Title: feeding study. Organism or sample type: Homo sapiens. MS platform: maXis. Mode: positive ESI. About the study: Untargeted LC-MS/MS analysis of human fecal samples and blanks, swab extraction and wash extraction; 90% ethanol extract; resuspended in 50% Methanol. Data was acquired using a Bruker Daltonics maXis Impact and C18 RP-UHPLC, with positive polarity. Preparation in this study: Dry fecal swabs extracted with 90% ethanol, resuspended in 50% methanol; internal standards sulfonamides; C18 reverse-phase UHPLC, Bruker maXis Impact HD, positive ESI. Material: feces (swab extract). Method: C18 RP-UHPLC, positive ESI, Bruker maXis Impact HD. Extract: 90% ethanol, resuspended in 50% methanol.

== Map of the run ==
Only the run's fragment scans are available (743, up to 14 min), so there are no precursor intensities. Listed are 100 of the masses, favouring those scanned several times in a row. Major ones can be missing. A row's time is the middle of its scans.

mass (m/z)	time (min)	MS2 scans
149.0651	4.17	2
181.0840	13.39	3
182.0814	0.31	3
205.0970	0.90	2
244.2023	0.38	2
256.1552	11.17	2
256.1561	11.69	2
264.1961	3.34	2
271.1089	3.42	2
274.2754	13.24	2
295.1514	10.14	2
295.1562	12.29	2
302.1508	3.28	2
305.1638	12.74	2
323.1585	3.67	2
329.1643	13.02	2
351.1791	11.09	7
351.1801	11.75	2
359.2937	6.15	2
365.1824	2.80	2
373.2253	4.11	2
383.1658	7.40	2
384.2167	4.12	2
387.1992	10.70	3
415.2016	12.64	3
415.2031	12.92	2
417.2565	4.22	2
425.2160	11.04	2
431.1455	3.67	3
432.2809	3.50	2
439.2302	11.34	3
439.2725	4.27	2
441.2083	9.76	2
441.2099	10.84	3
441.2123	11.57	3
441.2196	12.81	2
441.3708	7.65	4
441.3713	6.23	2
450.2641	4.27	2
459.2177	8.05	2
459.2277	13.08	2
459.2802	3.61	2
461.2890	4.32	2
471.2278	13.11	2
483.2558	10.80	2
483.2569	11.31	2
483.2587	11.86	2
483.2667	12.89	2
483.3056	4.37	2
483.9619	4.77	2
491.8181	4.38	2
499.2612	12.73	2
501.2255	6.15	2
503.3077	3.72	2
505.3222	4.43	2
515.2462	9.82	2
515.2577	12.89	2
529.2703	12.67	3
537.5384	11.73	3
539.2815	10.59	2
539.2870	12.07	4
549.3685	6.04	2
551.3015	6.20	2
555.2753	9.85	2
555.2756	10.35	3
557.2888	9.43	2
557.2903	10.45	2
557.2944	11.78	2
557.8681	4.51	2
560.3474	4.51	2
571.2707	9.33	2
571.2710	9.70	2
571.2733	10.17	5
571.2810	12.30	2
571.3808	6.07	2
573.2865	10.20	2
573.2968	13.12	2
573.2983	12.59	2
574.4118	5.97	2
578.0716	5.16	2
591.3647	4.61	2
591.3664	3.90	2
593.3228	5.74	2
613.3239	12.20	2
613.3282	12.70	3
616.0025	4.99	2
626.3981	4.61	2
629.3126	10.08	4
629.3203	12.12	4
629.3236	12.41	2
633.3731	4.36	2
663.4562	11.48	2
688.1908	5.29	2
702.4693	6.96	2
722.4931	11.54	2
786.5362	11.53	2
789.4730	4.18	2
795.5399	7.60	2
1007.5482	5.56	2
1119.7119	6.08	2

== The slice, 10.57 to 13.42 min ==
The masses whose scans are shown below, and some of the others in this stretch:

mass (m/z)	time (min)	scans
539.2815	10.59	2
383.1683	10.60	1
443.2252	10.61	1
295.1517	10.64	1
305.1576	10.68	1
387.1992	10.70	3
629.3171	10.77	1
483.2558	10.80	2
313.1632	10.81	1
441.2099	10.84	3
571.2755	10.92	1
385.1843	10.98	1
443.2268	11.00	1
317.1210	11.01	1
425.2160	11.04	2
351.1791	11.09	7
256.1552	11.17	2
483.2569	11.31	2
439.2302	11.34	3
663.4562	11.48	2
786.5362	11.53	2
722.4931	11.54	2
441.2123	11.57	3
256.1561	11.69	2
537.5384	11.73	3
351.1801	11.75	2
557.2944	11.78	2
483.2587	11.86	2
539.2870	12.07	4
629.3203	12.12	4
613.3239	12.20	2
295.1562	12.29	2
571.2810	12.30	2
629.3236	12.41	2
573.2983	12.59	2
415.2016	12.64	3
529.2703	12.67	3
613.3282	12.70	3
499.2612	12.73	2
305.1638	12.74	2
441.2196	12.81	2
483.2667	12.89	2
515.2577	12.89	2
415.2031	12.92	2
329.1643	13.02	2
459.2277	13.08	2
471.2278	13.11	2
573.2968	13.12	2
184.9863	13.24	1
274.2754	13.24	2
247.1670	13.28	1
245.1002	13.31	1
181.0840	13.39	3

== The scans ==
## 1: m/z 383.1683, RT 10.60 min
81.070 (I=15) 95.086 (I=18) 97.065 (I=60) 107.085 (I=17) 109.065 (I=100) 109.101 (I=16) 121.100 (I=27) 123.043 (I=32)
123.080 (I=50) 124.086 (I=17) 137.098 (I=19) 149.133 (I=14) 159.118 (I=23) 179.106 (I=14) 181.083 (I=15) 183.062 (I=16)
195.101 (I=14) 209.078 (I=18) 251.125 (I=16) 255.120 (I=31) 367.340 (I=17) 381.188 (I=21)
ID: Mass differences fit C5H8O4 to 251.125. Fragments with one fitting formula: 149.133 C11H17+, 137.098 C9H13O+, 95.086 C7H11+, 81.070 C6H9+. Tentative formulas, best first: C17H28NaO8+ 0.13. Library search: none.

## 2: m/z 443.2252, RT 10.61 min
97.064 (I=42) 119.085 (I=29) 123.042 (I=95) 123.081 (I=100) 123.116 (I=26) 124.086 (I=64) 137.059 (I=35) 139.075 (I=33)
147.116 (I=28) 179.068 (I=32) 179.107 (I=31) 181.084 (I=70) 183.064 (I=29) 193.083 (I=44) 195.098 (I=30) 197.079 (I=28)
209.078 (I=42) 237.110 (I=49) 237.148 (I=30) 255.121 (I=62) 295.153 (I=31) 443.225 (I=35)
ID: Best ion formula, uncertain: C20H36NaO9+. A better scan would help confirm this. Confidence 0.72.
Peak assignments:
443.225 = C20H36NaO9+ precursor
295.153 = C14H24NaO5+
237.110 = C11H18NaO4+
209.078 = C9H14NaO4+
195.098 = C9H16NaO3+
193.083 = C9H14NaO3+
179.107 = C11H15O2+
179.068 = C8H12NaO3+
139.075 = C8H11O2+
123.081 = C8H11O+
123.042 = C5H8NaO2+
119.085 = C9H11+
97.064 = C6H9O+

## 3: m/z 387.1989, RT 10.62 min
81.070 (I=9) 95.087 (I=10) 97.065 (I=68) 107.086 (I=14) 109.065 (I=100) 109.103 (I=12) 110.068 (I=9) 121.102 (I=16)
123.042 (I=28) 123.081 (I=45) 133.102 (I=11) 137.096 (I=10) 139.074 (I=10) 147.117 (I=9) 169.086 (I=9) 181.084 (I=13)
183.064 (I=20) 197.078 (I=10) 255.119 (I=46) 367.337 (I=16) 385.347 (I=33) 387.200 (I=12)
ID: Fragments with one fitting formula: 133.102 C10H13+, 121.102 C9H13+, 109.103 C8H13+, 95.087 C7H11+, 81.070 C6H9+. No formula scored well. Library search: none.

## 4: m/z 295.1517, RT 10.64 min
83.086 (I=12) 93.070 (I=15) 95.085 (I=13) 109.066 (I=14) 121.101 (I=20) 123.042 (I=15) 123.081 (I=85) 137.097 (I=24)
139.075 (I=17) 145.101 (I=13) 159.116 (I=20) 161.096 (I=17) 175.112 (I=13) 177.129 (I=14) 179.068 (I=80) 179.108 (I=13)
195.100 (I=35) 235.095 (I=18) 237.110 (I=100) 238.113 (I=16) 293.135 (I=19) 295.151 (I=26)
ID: Best ion formula, uncertain: C14H24NaO5+. A better scan would help confirm this. Confidence 0.73.
Peak assignments:
295.151 = C14H24NaO5+ precursor
235.095 = C11H16NaO4+ loss of C3H8O
179.108 = C11H15O2+
179.068 = C8H12NaO3+
177.129 = C12H17O+
175.112 = C12H15O+
161.096 = C11H13O+
145.101 = C11H13+
139.075 = C8H11O2+
137.097 = C9H13O+
123.081 = C8H11O+
121.101 = C9H13+
109.066 = C7H9O+
93.070 = C7H9+
83.086 = C6H11+

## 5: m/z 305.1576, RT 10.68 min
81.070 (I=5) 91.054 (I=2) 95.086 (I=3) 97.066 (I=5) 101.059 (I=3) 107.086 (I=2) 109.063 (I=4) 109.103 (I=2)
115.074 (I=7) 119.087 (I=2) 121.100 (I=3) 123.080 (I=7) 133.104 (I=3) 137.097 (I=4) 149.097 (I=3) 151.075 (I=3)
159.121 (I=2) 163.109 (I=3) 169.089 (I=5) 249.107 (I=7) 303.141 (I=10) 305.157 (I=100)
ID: Fragments with one fitting formula: 95.086 C7H11+. Tentative formulas, best first: C18H25O2S+ 0.31; C12H26NaO7+ 0.11. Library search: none.

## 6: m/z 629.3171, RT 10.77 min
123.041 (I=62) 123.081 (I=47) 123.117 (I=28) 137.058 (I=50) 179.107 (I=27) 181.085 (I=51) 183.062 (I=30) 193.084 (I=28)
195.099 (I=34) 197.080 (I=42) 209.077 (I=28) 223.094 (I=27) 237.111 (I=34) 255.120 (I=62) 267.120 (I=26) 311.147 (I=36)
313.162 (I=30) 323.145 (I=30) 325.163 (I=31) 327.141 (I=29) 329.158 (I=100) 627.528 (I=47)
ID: No formula scored well. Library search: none.

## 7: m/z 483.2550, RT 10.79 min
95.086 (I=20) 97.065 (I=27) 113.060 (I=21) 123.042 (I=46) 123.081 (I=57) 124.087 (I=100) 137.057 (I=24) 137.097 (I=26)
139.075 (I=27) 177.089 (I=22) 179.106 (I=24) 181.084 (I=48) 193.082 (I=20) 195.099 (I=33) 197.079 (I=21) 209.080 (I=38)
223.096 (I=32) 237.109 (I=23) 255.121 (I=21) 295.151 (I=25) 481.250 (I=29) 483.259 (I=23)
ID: Fragments with one fitting formula: 95.086 C7H11+. Tentative formulas, best first: C20H39N2O11+ 0.14; C23H40NaO9+ 0.10. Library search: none.

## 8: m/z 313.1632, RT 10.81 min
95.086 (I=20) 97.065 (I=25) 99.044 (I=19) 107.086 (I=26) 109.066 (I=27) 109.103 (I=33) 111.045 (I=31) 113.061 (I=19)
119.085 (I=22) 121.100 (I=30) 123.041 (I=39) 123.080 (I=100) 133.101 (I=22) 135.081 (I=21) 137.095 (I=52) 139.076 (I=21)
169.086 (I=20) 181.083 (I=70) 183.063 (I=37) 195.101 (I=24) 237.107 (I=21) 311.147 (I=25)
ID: Best ion formula, uncertain: C14H26NaO6+. This ion alone may not settle the call. Confidence 0.62.
Peak assignments:
183.063 = C7H12NaO4+
181.083 = C8H14NaO3+
169.086 = C9H13O3+
139.076 = C8H11O2+
135.081 = C9H11O+
123.080 = C8H11O+
123.041 = C5H8NaO2+
119.085 = C9H11+
113.061 = C6H9O2+
111.045 = C6H7O2+
109.103 = C8H13+
109.066 = C7H9O+
107.086 = C8H11+
99.044 = C5H7O2+
97.065 = C6H9O+
95.086 = C7H11+

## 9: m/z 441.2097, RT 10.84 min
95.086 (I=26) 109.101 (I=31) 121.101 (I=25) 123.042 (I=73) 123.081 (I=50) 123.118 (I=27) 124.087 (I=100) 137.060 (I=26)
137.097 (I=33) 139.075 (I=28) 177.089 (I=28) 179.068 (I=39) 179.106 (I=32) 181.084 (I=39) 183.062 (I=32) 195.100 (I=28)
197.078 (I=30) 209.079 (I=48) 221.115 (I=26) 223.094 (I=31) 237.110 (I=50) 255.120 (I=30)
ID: Fragments with one fitting formula: 123.118 C9H15+, 95.086 C7H11+. No formula scored well. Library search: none.

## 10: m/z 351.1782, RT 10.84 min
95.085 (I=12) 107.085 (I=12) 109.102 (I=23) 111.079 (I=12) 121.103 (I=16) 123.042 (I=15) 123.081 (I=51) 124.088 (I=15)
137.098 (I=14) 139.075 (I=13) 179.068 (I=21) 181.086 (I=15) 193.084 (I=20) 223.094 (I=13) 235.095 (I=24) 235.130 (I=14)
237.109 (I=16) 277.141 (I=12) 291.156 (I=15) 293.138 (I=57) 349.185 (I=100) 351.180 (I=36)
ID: Best ion formula, uncertain: C17H28NaO6+. A better scan would help confirm this. Confidence 0.71.
Peak assignments:
351.180 = C17H28NaO6+ precursor
291.156 = C15H24NaO4+ loss of C2H4O2
237.109 = C11H18NaO4+
235.130 = C12H20NaO3+
235.095 = C11H16NaO4+
193.084 = C9H14NaO3+
181.086 = C10H13O3+
179.068 = C8H12NaO3+
139.075 = C8H11O2+
123.081 = C8H11O+
123.042 = C5H8NaO2+
121.103 = C9H13+
109.102 = C8H13+
107.085 = C8H11+

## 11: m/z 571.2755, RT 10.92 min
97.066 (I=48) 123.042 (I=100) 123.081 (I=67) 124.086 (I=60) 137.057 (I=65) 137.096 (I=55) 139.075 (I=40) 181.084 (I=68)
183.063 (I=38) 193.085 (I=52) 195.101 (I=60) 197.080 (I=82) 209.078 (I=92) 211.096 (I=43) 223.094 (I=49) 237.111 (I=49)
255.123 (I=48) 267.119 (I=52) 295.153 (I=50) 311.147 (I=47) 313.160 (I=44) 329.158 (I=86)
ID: No formula scored well. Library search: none.

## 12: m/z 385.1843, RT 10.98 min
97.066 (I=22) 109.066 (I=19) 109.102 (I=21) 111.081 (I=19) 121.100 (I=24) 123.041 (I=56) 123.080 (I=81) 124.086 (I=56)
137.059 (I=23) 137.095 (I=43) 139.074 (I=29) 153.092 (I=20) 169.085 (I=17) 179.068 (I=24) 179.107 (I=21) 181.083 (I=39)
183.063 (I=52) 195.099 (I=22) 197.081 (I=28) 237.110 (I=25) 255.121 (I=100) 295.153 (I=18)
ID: Fragments with one fitting formula: 109.102 C8H13+, 109.066 C7H9O+. Tentative formulas, best first: C17H30NaO8+ 0.12. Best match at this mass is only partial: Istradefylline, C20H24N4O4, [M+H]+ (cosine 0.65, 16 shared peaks).

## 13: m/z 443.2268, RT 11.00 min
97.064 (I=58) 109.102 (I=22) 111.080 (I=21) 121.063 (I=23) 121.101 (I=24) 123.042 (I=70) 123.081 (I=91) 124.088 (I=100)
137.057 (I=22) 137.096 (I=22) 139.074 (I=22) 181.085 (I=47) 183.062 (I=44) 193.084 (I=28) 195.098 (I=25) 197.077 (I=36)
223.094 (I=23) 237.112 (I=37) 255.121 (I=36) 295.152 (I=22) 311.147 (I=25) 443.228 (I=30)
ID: Best ion formula, uncertain: C22H35O9+. The call may need more than this one scan. Confidence 0.61.
Peak assignments:
443.228 = C22H35O9+ precursor
311.147 = C16H23O6+
295.152 = C16H23O5+
255.121 = C13H19O5+
237.112 = C13H17O4+
181.085 = C10H13O3+
139.074 = C8H11O2+
137.096 = C9H13O+
123.081 = C8H11O+
121.101 = C9H13+
121.063 = C8H9O+
111.080 = C7H11O+
109.102 = C8H13+
97.064 = C6H9O+

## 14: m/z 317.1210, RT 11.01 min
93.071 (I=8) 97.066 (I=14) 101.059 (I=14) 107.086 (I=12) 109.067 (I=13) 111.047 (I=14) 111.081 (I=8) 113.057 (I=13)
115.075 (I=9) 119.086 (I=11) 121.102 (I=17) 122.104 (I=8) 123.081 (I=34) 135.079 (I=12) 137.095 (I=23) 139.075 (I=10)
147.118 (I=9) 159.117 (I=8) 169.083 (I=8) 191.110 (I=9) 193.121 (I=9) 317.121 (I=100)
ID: Fragments with one fitting formula: 121.102 C9H13+, 119.086 C9H11+, 107.086 C8H11+, 97.066 C6H9O+, 93.071 C7H9+. No formula scored well. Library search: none.

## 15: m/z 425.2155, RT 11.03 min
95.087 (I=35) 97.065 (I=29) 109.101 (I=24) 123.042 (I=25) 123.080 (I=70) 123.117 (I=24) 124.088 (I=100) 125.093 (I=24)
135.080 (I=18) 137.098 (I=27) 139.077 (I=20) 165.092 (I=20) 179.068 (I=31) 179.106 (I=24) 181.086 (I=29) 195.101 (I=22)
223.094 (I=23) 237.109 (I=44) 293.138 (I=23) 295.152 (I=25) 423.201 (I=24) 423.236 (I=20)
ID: Best ion formula, uncertain: C20H34NaO8+. The call may need more than this one scan. Confidence 0.68.
Peak assignments:
293.138 = C14H22NaO5+
237.109 = C11H18NaO4+
181.086 = C10H13O3+
179.068 = C8H12NaO3+
165.092 = C10H13O2+
139.077 = C8H11O2+
137.098 = C9H13O+
135.080 = C9H11O+
123.117 = C9H15+
123.080 = C8H11O+
123.042 = C5H8NaO2+
109.101 = C8H13+
97.065 = C6H9O+
95.087 = C7H11+

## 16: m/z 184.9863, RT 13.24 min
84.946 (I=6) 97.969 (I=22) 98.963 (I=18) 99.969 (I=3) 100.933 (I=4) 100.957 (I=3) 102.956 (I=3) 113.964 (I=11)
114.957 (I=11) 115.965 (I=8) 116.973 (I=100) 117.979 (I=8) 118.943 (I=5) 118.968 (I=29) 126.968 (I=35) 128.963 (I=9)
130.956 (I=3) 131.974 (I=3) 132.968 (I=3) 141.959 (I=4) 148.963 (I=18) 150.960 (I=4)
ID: Likely inorganic or metal-containing ion. Confidence 0.80.

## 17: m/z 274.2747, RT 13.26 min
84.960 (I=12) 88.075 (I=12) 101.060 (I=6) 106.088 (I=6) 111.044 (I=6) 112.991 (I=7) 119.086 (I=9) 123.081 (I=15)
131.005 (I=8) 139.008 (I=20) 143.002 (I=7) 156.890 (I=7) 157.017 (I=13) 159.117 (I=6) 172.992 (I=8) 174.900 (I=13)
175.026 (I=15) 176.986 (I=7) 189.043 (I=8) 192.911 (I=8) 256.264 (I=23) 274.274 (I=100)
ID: Best ion formula, uncertain: C16H36NO2+.

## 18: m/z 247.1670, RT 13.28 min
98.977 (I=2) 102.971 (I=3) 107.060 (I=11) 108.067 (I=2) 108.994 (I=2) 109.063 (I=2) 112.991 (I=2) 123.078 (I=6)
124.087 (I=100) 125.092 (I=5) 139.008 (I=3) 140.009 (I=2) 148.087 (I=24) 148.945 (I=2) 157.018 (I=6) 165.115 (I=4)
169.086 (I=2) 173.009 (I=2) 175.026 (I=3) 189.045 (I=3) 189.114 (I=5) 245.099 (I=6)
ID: Best ion formula, uncertain: C12H19N6+. Confidence 0.74.
Peak assignments:
189.114 = C10H13N4+ loss of C2H6N2
165.115 = C8H13N4+ loss of C4H6N2
148.087 = C8H10N3+ loss of C4H9N3
124.087 = C6H10N3+
107.060 = C6H7N2+

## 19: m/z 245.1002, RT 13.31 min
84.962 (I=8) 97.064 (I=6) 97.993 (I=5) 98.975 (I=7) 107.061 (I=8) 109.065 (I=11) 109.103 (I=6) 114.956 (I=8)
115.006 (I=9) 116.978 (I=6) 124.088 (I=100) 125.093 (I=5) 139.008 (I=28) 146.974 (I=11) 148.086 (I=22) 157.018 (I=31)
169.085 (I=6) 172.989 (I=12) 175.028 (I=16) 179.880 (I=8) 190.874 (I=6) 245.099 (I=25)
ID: No formula scored well. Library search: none.

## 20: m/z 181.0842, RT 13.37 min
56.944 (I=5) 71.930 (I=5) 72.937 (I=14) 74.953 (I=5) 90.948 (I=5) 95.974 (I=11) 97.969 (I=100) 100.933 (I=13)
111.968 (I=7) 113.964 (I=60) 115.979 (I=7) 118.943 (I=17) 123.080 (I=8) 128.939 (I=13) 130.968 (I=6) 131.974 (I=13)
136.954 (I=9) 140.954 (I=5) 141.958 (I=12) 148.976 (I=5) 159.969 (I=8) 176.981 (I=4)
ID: Likely inorganic or metal-containing ion. Confidence 0.80.

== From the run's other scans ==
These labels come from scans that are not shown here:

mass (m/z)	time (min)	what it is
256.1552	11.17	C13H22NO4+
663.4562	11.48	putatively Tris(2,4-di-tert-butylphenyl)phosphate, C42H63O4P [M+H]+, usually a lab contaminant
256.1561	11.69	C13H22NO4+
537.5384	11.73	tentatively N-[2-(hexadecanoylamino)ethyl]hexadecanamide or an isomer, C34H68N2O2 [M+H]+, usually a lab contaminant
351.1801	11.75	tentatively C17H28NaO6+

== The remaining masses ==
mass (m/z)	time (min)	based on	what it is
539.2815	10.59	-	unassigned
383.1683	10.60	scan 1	unassigned
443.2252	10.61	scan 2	tentatively C20H36NaO9+
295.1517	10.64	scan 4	tentatively C14H24NaO5+
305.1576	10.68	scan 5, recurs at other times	unassigned (perhaps background, or a peak's tail)
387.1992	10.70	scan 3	unassigned
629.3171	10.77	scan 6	unassigned
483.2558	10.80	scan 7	unassigned
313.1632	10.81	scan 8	tentatively C14H26NaO6+
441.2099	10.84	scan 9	unassigned
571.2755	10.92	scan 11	unassigned
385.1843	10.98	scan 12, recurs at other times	unassigned (perhaps background, or a peak's tail)
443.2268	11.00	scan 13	tentatively C22H35O9+
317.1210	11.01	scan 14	unassigned
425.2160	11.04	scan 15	tentatively C20H34NaO8+
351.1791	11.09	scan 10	tentatively C17H28NaO6+
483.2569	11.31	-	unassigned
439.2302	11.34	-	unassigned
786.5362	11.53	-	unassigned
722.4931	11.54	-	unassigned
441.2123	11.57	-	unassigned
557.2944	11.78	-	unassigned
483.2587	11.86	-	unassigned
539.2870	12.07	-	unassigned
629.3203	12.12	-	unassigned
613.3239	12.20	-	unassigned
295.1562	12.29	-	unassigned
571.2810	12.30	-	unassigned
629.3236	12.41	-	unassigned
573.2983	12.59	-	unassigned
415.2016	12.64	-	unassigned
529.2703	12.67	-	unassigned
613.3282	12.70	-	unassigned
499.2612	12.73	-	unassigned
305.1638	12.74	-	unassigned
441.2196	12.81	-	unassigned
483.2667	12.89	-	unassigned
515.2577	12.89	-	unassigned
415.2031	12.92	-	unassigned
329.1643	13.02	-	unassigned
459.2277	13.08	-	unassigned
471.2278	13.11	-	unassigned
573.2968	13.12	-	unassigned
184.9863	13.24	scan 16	probably an inorganic or metal-containing ion
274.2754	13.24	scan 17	tentatively C16H36NO2+
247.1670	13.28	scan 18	tentatively C12H19N6+
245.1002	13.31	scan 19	unassigned
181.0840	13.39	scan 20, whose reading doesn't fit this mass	unassigned